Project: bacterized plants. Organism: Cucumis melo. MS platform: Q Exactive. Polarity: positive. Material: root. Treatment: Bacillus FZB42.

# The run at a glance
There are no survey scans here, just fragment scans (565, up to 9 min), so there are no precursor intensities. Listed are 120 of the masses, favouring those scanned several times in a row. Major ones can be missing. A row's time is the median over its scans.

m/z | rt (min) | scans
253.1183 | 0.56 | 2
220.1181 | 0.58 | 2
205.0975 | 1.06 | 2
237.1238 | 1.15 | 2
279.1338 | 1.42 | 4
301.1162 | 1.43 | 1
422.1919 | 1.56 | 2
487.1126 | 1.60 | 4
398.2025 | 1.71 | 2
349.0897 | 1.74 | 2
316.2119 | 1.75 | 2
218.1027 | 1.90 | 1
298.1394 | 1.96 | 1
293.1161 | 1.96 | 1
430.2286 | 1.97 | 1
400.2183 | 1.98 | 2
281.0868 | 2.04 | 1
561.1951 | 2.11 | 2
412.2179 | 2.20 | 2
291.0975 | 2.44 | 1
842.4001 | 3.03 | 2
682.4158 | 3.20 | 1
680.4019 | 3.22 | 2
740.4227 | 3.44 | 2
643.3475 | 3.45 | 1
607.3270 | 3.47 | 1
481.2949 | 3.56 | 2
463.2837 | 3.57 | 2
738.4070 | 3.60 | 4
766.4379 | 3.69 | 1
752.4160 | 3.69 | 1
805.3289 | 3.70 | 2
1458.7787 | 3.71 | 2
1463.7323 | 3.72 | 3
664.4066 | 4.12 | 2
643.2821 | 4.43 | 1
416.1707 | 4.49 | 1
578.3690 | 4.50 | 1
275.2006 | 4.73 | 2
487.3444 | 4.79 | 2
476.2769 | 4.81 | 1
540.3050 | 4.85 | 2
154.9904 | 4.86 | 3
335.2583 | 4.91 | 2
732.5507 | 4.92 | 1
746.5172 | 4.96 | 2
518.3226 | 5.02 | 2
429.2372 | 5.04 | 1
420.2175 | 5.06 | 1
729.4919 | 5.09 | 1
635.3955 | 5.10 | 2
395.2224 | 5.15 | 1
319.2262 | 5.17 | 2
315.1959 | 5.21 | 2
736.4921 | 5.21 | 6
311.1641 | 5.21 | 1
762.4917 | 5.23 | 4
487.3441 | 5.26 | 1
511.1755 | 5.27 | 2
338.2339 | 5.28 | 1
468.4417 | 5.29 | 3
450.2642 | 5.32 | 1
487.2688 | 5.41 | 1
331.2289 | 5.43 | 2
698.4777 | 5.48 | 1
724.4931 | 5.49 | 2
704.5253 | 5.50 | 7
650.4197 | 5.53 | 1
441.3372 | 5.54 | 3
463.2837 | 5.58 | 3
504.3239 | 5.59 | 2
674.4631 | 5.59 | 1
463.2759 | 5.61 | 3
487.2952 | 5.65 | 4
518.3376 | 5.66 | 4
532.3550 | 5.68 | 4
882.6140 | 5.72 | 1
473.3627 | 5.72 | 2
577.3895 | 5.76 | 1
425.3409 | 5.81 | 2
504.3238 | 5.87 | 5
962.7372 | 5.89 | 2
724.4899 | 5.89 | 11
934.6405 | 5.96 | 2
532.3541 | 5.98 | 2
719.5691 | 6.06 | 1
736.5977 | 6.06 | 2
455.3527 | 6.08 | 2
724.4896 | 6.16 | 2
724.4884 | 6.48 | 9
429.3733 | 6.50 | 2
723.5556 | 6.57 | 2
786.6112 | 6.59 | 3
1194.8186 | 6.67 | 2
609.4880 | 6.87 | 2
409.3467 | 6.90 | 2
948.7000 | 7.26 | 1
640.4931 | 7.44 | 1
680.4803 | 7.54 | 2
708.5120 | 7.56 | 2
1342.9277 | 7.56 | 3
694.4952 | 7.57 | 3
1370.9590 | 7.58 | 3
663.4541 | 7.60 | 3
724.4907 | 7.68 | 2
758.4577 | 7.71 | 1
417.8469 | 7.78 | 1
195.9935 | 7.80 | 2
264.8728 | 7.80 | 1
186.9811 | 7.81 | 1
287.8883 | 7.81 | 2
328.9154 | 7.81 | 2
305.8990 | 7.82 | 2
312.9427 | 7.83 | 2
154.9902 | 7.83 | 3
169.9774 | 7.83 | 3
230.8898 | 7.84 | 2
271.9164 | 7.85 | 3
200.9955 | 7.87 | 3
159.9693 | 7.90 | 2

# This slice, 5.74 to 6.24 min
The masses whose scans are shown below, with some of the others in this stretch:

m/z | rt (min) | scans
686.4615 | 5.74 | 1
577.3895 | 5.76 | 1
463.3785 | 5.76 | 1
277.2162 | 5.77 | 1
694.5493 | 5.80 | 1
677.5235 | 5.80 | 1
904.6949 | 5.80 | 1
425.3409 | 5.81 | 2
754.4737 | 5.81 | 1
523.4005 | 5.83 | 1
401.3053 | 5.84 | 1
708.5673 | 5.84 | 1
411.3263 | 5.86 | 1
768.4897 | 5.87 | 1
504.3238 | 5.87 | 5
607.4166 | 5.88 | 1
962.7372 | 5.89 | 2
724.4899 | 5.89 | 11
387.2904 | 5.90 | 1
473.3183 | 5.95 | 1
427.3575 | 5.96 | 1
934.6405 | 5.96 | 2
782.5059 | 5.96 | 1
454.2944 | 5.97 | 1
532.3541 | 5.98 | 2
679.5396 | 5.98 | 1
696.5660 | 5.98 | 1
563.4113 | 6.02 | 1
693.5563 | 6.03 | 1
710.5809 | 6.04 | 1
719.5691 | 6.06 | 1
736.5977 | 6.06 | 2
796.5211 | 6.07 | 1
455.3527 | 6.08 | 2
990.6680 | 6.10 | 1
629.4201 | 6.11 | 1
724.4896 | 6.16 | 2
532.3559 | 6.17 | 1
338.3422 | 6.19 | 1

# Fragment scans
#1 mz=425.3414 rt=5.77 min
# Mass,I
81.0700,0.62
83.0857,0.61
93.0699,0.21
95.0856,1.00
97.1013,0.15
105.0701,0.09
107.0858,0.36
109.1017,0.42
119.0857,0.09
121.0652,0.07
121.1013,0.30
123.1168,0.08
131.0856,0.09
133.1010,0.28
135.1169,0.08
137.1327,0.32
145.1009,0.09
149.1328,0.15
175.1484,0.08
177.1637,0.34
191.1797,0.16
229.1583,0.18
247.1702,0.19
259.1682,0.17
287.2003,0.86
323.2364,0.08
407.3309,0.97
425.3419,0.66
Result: Ion formula C29H45O2+; adduct and structure open. Likely class: Steroids and steroid derivatives.
Peaks:
  m/z 81.0700 C6H9+
  m/z 83.0857 C6H11+
  m/z 93.0699 C7H9+
  m/z 95.0856 C7H11+
  m/z 97.1013 C7H13+
  m/z 105.0701 C8H9+
  m/z 107.0858 C8H11+
  m/z 109.1017 C8H13+
  m/z 119.0857 C9H11+
  m/z 121.0652 C8H9O+
  m/z 121.1013 C9H13+
  m/z 123.1168 C9H15+
  m/z 131.0856 C10H11+
  m/z 133.1010 C10H13+
  m/z 135.1169 C10H15+
  m/z 137.1327 C10H17+
  m/z 145.1009 C11H13+
  m/z 149.1328 C11H17+
  m/z 175.1484 C13H19+
  m/z 177.1637 C13H21+
  m/z 191.1797 C14H23+
  m/z 229.1583 C16H21O+
  m/z 247.1702 C16H23O2+
  m/z 287.2003 C19H27O2+
  m/z 323.2364 C23H31O+
  m/z 407.3309 C29H43O+ (loss of H2O)
  m/z 425.3419 C29H45O2+ precursor

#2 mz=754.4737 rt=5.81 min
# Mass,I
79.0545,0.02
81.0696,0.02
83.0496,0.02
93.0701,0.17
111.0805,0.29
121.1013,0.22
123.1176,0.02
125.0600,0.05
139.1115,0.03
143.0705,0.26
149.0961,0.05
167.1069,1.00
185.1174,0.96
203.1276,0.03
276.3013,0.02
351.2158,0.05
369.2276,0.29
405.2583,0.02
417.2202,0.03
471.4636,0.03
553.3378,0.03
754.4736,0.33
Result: [M+NH4]+ of C40H64O12, probably Nonactin, CC1CC2CCC(O2)C(C)C(=O)OC(C)CC2CCC(O2)C(C)C(=O)OC(C)CC2CCC(O2)C(C)C(=O)OC(C)CC2CCC(O2)C(C)C(=O)O1. Likely class: Macrolides and analogues.
Chance of each structure for C40H64O12 [M+NH4]+:
  Nonactin, CC1CC2CCC(O2)C(C)C(=O)OC(C)CC2CCC(O2)C(C)C(=O)OC(C)CC2CCC(O2)C(C)C(=O)OC(C)CC2CCC(O2)C(C)C(=O)O1: 77%
  other: 23%
Peaks:
  m/z 93.0701 C7H9+
  m/z 111.0805 C7H11O+
  m/z 121.1013 C9H13+
  m/z 125.0600 C7H9O2+
  m/z 143.0705 C7H11O3+
  m/z 149.0961 C10H13O+
  m/z 167.1069 C10H15O2+
  m/z 185.1174 C10H17O3+
  m/z 351.2158 C20H31O5+
  m/z 369.2276 C20H33O6+
  m/z 754.4736 C40H68NO12+ precursor

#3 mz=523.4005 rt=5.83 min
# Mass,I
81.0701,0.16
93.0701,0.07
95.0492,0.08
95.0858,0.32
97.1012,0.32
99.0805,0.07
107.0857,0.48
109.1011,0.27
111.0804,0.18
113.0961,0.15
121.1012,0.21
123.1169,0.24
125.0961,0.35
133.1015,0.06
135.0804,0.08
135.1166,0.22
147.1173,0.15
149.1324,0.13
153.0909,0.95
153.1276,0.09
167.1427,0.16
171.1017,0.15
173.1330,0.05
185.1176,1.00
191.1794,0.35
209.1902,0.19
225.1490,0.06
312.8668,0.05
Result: Level 4: C31H54O6 | [M+H]+.
Peaks:
  m/z 81.0701 C6H9+
  m/z 93.0701 C7H9+
  m/z 95.0492 C6H7O+
  m/z 95.0858 C7H11+
  m/z 97.1012 C7H13+
  m/z 99.0805 C6H11O+
  m/z 107.0857 C8H11+
  m/z 109.1011 C8H13+
  m/z 111.0804 C7H11O+
  m/z 113.0961 C7H13O+
  m/z 121.1012 C9H13+
  m/z 123.1169 C9H15+
  m/z 125.0961 C8H13O+
  m/z 133.1015 C10H13+
  m/z 135.0804 C9H11O+
  m/z 135.1166 C10H15+
  m/z 147.1173 C11H15+
  m/z 149.1324 C11H17+
  m/z 153.0909 C9H13O2+
  m/z 153.1276 C10H17O+
  m/z 167.1427 C11H19O+
  m/z 171.1017 C9H15O3+
  m/z 173.1330 C13H17+
  m/z 185.1176 C10H17O3+
  m/z 191.1794 C14H23+
  m/z 209.1902 C14H25O+
  m/z 225.1490 C13H21O3+

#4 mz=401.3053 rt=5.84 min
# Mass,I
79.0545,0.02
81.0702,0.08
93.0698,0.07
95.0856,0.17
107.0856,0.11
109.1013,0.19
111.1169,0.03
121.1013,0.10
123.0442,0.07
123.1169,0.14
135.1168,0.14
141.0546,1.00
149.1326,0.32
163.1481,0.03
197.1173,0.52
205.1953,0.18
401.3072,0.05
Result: Ion formula C26H41O3+; adduct and structure open. Likely class: Prenol lipids.
Peaks:
  m/z 81.0702 C6H9+
  m/z 93.0698 C7H9+
  m/z 95.0856 C7H11+
  m/z 107.0856 C8H11+
  m/z 109.1013 C8H13+
  m/z 121.1013 C9H13+
  m/z 123.0442 C7H7O2+
  m/z 123.1169 C9H15+
  m/z 135.1168 C10H15+
  m/z 141.0546 C7H9O3+
  m/z 149.1326 C11H17+
  m/z 197.1173 C11H17O3+
  m/z 205.1953 C15H25+
  m/z 401.3072 C26H41O3+ precursor

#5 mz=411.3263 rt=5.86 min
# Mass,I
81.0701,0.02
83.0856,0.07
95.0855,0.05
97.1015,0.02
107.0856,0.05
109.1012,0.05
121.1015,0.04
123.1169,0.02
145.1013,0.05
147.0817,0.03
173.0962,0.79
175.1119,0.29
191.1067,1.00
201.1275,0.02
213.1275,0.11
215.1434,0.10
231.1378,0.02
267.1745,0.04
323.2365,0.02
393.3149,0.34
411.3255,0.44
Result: Ion formula C28H43O2+; adduct and structure open. Likely class: Steroids and steroid derivatives.
Peaks:
  m/z 83.0856 C6H11+
  m/z 95.0855 C7H11+
  m/z 107.0856 C8H11+
  m/z 109.1012 C8H13+
  m/z 121.1015 C9H13+
  m/z 145.1013 C11H13+
  m/z 173.0962 C12H13O+
  m/z 175.1119 C12H15O+
  m/z 191.1067 C12H15O2+
  m/z 213.1275 C15H17O+
  m/z 215.1434 C15H19O+
  m/z 393.3149 C28H41O+ (loss of H2O)
  m/z 411.3255 C28H43O2+ precursor

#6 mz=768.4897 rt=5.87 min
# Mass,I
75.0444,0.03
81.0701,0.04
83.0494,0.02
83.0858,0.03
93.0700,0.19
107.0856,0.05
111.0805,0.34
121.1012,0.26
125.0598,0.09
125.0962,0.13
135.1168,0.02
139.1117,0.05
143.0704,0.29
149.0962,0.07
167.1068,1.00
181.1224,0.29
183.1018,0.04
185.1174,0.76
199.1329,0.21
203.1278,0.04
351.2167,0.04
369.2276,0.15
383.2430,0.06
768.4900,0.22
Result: Level 2: Monactin | C41H66O12 | [M+NH4]+ | CCC1CC2CCC(O2)C(C)C(=O)OC(C)CC2CCC(O2)C(C)C(=O)OC(C)CC2CCC(O2)C(C)C(=O)OC(C)CC2CCC(O2)C(C)C(=O)O1. Compound class: Macrolides and analogues.
Peaks:
  m/z 81.0701 C6H9+
  m/z 83.0858 C6H11+
  m/z 93.0700 C7H9+
  m/z 107.0856 C8H11+
  m/z 111.0805 C7H11O+
  m/z 121.1012 C9H13+
  m/z 125.0598 C7H9O2+
  m/z 125.0962 C8H13O+
  m/z 135.1168 C10H15+
  m/z 139.1117 C9H15O+
  m/z 143.0704 C7H11O3+
  m/z 149.0962 C10H13O+
  m/z 167.1068 C10H15O2+
  m/z 181.1224 C11H17O2+
  m/z 183.1018 C10H15O3+
  m/z 185.1174 C10H17O3+
  m/z 199.1329 C11H19O3+
  m/z 203.1278 C10H19O4+
  m/z 351.2167 C20H31O5+
  m/z 369.2276 C20H33O6+
  m/z 383.2430 C21H35O6+
  m/z 768.4900 C41H70NO12+ precursor

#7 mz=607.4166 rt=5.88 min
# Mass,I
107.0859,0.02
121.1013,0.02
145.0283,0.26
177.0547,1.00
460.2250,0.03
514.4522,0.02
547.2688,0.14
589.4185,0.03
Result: Formula candidates: C42H55O3+, score 0.14.

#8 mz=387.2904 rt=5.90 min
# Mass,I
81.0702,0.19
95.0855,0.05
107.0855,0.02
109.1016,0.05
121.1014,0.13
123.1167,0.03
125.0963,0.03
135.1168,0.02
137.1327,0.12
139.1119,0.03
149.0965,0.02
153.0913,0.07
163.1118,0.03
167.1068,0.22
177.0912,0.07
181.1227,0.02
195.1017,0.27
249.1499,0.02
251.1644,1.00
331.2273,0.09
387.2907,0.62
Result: C25H39O3+; most likely C25H38O3 as [M+H]+. No structure assigned.
Chance of each structure for C25H38O3 [M+H]+:
  CC(C)CC(CC1=CCC2CC1C2(C)C)C1C(=O)C(C)(C)C(=O)C(C)(C)C1=O: 11%
  CC(C)CC1CC2(CC3CC(C2)C3(C)C)OC2=C1C(=O)C(C)(C)C(=O)C2(C)C: 7%
  C=CC1(CCC=C(C)C)CC(CC(C)C)C2=C(O1)C(C)(C)C(=O)C(C)(C)C2=O: 6%
  CC(C)=CCCC1=CCC2(C(=O)C(C)(C)C(=O)C(C)(C)C2=O)C(CC(C)C)C1: 4%
  CC(C)CC1C2=C(OC3(C)C=CC(C(C)C)CC13)C(C)(C)C(=O)C(C)(C)C2=O: 3%
  other: 69%
Peaks:
  m/z 81.0702 C6H9+
  m/z 95.0855 C7H11+
  m/z 109.1016 C8H13+
  m/z 121.1014 C9H13+
  m/z 137.1327 C10H17+
  m/z 153.0913 C9H13O2+
  m/z 167.1068 C10H15O2+
  m/z 177.0912 C11H13O2+
  m/z 195.1017 C11H15O3+
  m/z 251.1644 C15H23O3+
  m/z 331.2273 C21H31O3+ (loss of C4H8)
  m/z 387.2907 C25H39O3+ precursor

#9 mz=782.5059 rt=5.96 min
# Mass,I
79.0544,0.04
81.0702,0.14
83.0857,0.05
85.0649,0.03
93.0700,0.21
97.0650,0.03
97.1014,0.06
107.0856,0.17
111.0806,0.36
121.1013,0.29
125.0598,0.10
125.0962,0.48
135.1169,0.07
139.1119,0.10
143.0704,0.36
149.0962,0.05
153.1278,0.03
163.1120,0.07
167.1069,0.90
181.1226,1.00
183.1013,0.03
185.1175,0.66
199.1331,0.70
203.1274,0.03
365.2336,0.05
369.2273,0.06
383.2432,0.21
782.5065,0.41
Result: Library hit: Dinactin; C42H68O12; [M+NH4]+; CCC1CC2CCC(O2)C(C)C(=O)OC(C)CC2CCC(O2)C(C)C(=O)OC(CC)CC2CCC(O2)C(C)C(=O)OC(C)CC2CCC(O2)C(C)C(=O)O1. Belongs to Phenylpropanoids and polyketides > Macrolides and analogues.
Peaks:
  m/z 79.0544 C6H7+
  m/z 81.0702 C6H9+
  m/z 83.0857 C6H11+
  m/z 93.0700 C7H9+
  m/z 97.0650 C6H9O+
  m/z 97.1014 C7H13+
  m/z 107.0856 C8H11+
  m/z 111.0806 C7H11O+
  m/z 121.1013 C9H13+
  m/z 125.0598 C7H9O2+
  m/z 125.0962 C8H13O+
  m/z 139.1119 C9H15O+
  m/z 143.0704 C7H11O3+
  m/z 163.1120 C11H15O+
  m/z 167.1069 C10H15O2+
  m/z 181.1226 C11H17O2+
  m/z 185.1175 C10H17O3+
  m/z 199.1331 C11H19O3+
  m/z 203.1274 C10H19O4+
  m/z 365.2336 C21H33O5+
  m/z 369.2273 C20H33O6+
  m/z 383.2432 C21H35O6+
  m/z 782.5065 C42H72NO12+ precursor

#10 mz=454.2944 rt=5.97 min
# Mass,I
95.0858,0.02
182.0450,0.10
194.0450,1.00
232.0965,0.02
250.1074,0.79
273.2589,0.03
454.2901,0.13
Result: Formula candidates: C28H40NO4+, score 0.48.

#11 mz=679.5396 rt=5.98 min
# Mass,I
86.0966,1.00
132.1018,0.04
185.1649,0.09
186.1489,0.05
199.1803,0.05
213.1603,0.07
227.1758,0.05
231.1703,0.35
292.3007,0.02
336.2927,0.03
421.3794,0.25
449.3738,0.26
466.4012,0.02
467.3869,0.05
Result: Ion formula probably C38H71N4O6+.
Peaks:
  m/z 86.0966 C5H12N+
  m/z 185.1649 C10H21N2O+
  m/z 186.1489 C10H20NO2+
  m/z 199.1803 C11H23N2O+
  m/z 213.1603 C11H21N2O2+
  m/z 227.1758 C12H23N2O2+
  m/z 231.1703 C11H23N2O3+
  m/z 421.3794 C26H49N2O2+
  m/z 449.3738 C27H49N2O3+

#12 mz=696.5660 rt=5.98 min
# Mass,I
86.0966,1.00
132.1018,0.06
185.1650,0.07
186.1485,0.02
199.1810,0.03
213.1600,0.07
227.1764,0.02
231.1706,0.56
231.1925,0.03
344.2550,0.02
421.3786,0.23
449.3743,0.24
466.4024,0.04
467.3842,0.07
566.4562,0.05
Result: C38H74N5O6+; most likely C38H70N4O6 as [M+NH4]+. No structure assigned.
Peaks:
  m/z 86.0966 C5H12N+
  m/z 132.1018 C6H14NO2+
  m/z 185.1650 C10H21N2O+
  m/z 213.1600 C11H21N2O2+
  m/z 231.1706 C11H23N2O3+
  m/z 421.3786 C26H49N2O2+
  m/z 449.3743 C27H49N2O3+
  m/z 467.3842 C27H51N2O4+

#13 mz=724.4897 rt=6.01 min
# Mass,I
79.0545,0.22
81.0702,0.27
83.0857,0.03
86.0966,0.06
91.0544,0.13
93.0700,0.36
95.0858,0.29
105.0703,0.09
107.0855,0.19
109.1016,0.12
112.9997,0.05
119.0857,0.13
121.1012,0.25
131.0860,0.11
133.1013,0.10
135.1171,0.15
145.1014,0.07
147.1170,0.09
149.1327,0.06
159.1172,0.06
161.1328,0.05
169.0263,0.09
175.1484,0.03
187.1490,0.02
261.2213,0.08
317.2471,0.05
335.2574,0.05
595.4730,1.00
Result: Ion formula probably C40H71NO8P+.
Peaks:
  m/z 79.0545 C6H7+
  m/z 81.0702 C6H9+
  m/z 91.0544 C7H7+
  m/z 93.0700 C7H9+
  m/z 95.0858 C7H11+
  m/z 105.0703 C8H9+
  m/z 107.0855 C8H11+
  m/z 109.1016 C8H13+
  m/z 112.9997 CH6O4P+
  m/z 119.0857 C9H11+
  m/z 121.1012 C9H13+
  m/z 131.0860 C10H11+
  m/z 133.1013 C10H13+
  m/z 135.1171 C10H15+
  m/z 145.1014 C11H13+
  m/z 147.1170 C11H15+
  m/z 149.1327 C11H17+
  m/z 159.1172 C12H15+
  m/z 161.1328 C12H17+
  m/z 169.0263 C4H10O5P+
  m/z 261.2213 C18H29O+
  m/z 317.2471 C21H33O2+
  m/z 335.2574 C21H35O3+
  m/z 595.4730 C39H63O4+

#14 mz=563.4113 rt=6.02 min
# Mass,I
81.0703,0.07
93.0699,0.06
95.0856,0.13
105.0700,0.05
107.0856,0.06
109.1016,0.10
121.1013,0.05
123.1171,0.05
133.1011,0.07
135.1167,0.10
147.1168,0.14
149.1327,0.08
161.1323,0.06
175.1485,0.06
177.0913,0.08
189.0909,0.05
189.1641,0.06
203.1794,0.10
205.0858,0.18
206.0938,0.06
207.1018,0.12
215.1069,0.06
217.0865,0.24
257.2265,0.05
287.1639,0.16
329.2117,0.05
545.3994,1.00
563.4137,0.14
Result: Ion formula C37H55O4+; adduct and structure open.
Peaks:
  m/z 81.0703 C6H9+
  m/z 93.0699 C7H9+
  m/z 95.0856 C7H11+
  m/z 105.0700 C8H9+
  m/z 107.0856 C8H11+
  m/z 109.1016 C8H13+
  m/z 121.1013 C9H13+
  m/z 123.1171 C9H15+
  m/z 133.1011 C10H13+
  m/z 135.1167 C10H15+
  m/z 147.1168 C11H15+
  m/z 149.1327 C11H17+
  m/z 161.1323 C12H17+
  m/z 175.1485 C13H19+
  m/z 177.0913 C11H13O2+
  m/z 189.0909 C12H13O2+
  m/z 189.1641 C14H21+
  m/z 203.1794 C15H23+
  m/z 205.0858 C12H13O3+
  m/z 207.1018 C12H15O3+
  m/z 215.1069 C14H15O2+
  m/z 217.0865 C13H13O3+
  m/z 257.2265 C19H29+
  m/z 287.1639 C18H23O3+
  m/z 329.2117 C21H29O3+
  m/z 545.3994 C37H53O3+ (loss of H2O)
  m/z 563.4137 C37H55O4+ precursor

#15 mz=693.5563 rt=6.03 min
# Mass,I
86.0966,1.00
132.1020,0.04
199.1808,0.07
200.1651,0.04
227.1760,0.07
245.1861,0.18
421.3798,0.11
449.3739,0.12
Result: C39H73N4O6+; most likely C39H72N4O6 as [M+H]+. No structure assigned. Likely class: Peptidomimetics.
Peaks:
  m/z 86.0966 C5H12N+
  m/z 132.1020 C6H14NO2+
  m/z 199.1808 C11H23N2O+
  m/z 200.1651 C11H22NO2+
  m/z 227.1760 C12H23N2O2+
  m/z 245.1861 C12H25N2O3+
  m/z 421.3798 C26H49N2O2+
  m/z 449.3739 C27H49N2O3+

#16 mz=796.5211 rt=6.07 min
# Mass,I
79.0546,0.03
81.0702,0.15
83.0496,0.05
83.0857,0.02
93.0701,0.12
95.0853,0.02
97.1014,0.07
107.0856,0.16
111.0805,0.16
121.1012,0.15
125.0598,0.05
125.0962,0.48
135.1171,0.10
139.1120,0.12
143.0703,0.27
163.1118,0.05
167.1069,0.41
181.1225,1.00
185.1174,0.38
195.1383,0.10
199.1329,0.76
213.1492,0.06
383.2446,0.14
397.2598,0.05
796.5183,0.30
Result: Neutral formula C43H70O12 ([M+NH4]+); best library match Trinactin, SMILES CCC1CC2CCC(O2)C(C)C(=O)OC(CC)CC2CCC(O2)C(C)C(=O)OC(CC)CC2CCC(O2)C(C)C(=O)OC(C)CC2CCC(O2)C(C)C(=O)O1. Belongs to Phenylpropanoids and polyketides > Macrolides and analogues.
Peaks:
  m/z 79.0546 C6H7+
  m/z 81.0702 C6H9+
  m/z 83.0496 C5H7O+
  m/z 83.0857 C6H11+
  m/z 93.0701 C7H9+
  m/z 95.0853 C7H11+
  m/z 97.1014 C7H13+
  m/z 107.0856 C8H11+
  m/z 111.0805 C7H11O+
  m/z 121.1012 C9H13+
  m/z 125.0598 C7H9O2+
  m/z 125.0962 C8H13O+
  m/z 135.1171 C10H15+
  m/z 139.1120 C9H15O+
  m/z 143.0703 C7H11O3+
  m/z 163.1118 C11H15O+
  m/z 167.1069 C10H15O2+
  m/z 181.1225 C11H17O2+
  m/z 185.1174 C10H17O3+
  m/z 199.1329 C11H19O3+
  m/z 383.2446 C21H35O6+
  m/z 397.2598 C22H37O6+
  m/z 796.5183 C43H74NO12+ precursor

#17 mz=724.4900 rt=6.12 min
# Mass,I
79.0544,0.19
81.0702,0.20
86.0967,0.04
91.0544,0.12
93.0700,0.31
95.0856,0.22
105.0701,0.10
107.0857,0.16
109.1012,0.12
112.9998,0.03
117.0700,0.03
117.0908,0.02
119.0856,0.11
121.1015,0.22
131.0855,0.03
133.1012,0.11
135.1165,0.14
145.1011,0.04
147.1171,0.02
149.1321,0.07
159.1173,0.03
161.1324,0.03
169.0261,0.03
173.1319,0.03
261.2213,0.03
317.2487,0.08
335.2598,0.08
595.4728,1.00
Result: Ion formula probably C40H71NO8P+.
Peaks:
  m/z 79.0544 C6H7+
  m/z 81.0702 C6H9+
  m/z 91.0544 C7H7+
  m/z 93.0700 C7H9+
  m/z 95.0856 C7H11+
  m/z 105.0701 C8H9+
  m/z 107.0857 C8H11+
  m/z 109.1012 C8H13+
  m/z 119.0856 C9H11+
  m/z 121.1015 C9H13+
  m/z 133.1012 C10H13+
  m/z 135.1165 C10H15+
  m/z 145.1011 C11H13+
  m/z 149.1321 C11H17+
  m/z 317.2487 C21H33O2+
  m/z 335.2598 C21H35O3+
  m/z 595.4728 C39H63O4+

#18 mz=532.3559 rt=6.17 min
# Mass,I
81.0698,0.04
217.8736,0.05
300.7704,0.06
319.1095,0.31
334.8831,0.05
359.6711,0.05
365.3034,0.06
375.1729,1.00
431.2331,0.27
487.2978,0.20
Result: Neutral losses: C2H7N to 487.2978. Formula candidates: C31H51NO4P+, score 0.25.

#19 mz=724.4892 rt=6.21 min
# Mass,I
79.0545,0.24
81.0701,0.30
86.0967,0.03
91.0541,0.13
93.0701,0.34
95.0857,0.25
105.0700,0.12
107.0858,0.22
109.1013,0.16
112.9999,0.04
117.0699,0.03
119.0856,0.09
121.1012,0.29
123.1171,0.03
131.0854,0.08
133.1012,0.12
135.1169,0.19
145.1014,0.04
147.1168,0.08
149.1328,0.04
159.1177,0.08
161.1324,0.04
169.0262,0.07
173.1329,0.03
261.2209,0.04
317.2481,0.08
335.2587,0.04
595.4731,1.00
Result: [M+NH4]+ of C40H67O8P; probably CCC=CCC=CCC=CCCCCCCCC(=O)OCC(COP(=O)(O)OC)OC(=O)CCCCCCCC=CCC=CCC=CCC or a near isomer.
Peaks:
  m/z 79.0545 C6H7+
  m/z 81.0701 C6H9+
  m/z 91.0541 C7H7+
  m/z 93.0701 C7H9+
  m/z 95.0857 C7H11+
  m/z 105.0700 C8H9+
  m/z 107.0858 C8H11+
  m/z 109.1013 C8H13+
  m/z 112.9999 CH6O4P+
  m/z 119.0856 C9H11+
  m/z 121.1012 C9H13+
  m/z 131.0854 C10H11+
  m/z 133.1012 C10H13+
  m/z 135.1169 C10H15+
  m/z 147.1168 C11H15+
  m/z 149.1328 C11H17+
  m/z 159.1177 C12H15+
  m/z 169.0262 C4H10O5P+
  m/z 261.2209 C18H29O+
  m/z 317.2481 C21H33O2+
  m/z 335.2587 C21H35O3+
  m/z 595.4731 C39H63O4+

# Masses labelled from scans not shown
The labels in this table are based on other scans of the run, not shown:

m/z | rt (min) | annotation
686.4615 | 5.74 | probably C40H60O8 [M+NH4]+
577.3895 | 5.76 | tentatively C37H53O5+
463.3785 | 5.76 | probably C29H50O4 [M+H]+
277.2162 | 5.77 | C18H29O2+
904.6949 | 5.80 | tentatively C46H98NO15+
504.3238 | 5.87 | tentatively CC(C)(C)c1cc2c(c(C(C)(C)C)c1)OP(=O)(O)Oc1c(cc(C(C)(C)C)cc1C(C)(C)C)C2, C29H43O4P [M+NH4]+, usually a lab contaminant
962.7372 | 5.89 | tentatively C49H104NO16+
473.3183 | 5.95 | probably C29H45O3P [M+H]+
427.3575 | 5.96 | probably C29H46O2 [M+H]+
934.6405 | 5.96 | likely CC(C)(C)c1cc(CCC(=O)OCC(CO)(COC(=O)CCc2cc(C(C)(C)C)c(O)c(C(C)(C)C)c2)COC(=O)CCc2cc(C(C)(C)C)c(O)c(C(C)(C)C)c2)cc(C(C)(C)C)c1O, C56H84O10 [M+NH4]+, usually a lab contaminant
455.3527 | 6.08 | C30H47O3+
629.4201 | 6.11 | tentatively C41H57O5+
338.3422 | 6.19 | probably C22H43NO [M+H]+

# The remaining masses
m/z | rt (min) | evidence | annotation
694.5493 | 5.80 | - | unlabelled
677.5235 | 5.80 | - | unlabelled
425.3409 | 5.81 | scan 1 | C29H45O2+
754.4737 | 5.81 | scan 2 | likely Nonactin, C40H64O12 [M+NH4]+
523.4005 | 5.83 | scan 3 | probably C31H54O6 [M+H]+
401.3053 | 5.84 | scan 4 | C26H41O3+
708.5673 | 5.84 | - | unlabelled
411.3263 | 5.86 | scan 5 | C28H43O2+
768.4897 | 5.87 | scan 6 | putatively Monactin, C41H66O12 [M+NH4]+
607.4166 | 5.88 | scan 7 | unlabelled
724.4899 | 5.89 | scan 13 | tentatively C40H71NO8P+
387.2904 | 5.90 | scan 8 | probably C25H38O3 [M+H]+
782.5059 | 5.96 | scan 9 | putatively Dinactin, C42H68O12 [M+NH4]+
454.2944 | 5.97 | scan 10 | unlabelled
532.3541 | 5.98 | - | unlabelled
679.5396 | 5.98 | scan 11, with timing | probably [M+H]+ of the molecule that gives 696.5660 (C38H70N4O6)
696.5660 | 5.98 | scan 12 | probably C38H70N4O6 [M+NH4]+
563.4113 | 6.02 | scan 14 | C37H55O4+
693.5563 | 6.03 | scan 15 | probably C39H72N4O6 [M+H]+
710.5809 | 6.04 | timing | probably [M+NH4]+ of the molecule that gives 693.5563 (C39H72N4O6)
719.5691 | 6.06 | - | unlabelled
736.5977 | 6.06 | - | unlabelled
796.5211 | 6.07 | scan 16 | putatively Trinactin, C43H70O12 [M+NH4]+
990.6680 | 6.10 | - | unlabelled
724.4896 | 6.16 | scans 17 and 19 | likely CCC=CCC=CCC=CCCCCCCCC(=O)OCC(COP(=O)(O)OC)OC(=O)CCCCCCCC=CCC=CCC=CCC or an isomer, C40H67O8P [M+NH4]+
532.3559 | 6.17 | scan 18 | unlabelled

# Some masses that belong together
- At 5.98 min, 2 masses probably come from one molecule, C38H70N4O6: 696.5660 [M+NH4]+ and 679.5396 [M+H]+.
- At 6.03 min, 2 masses probably come from one molecule, C39H72N4O6: 693.5563 [M+H]+ and 710.5809 [M+NH4]+.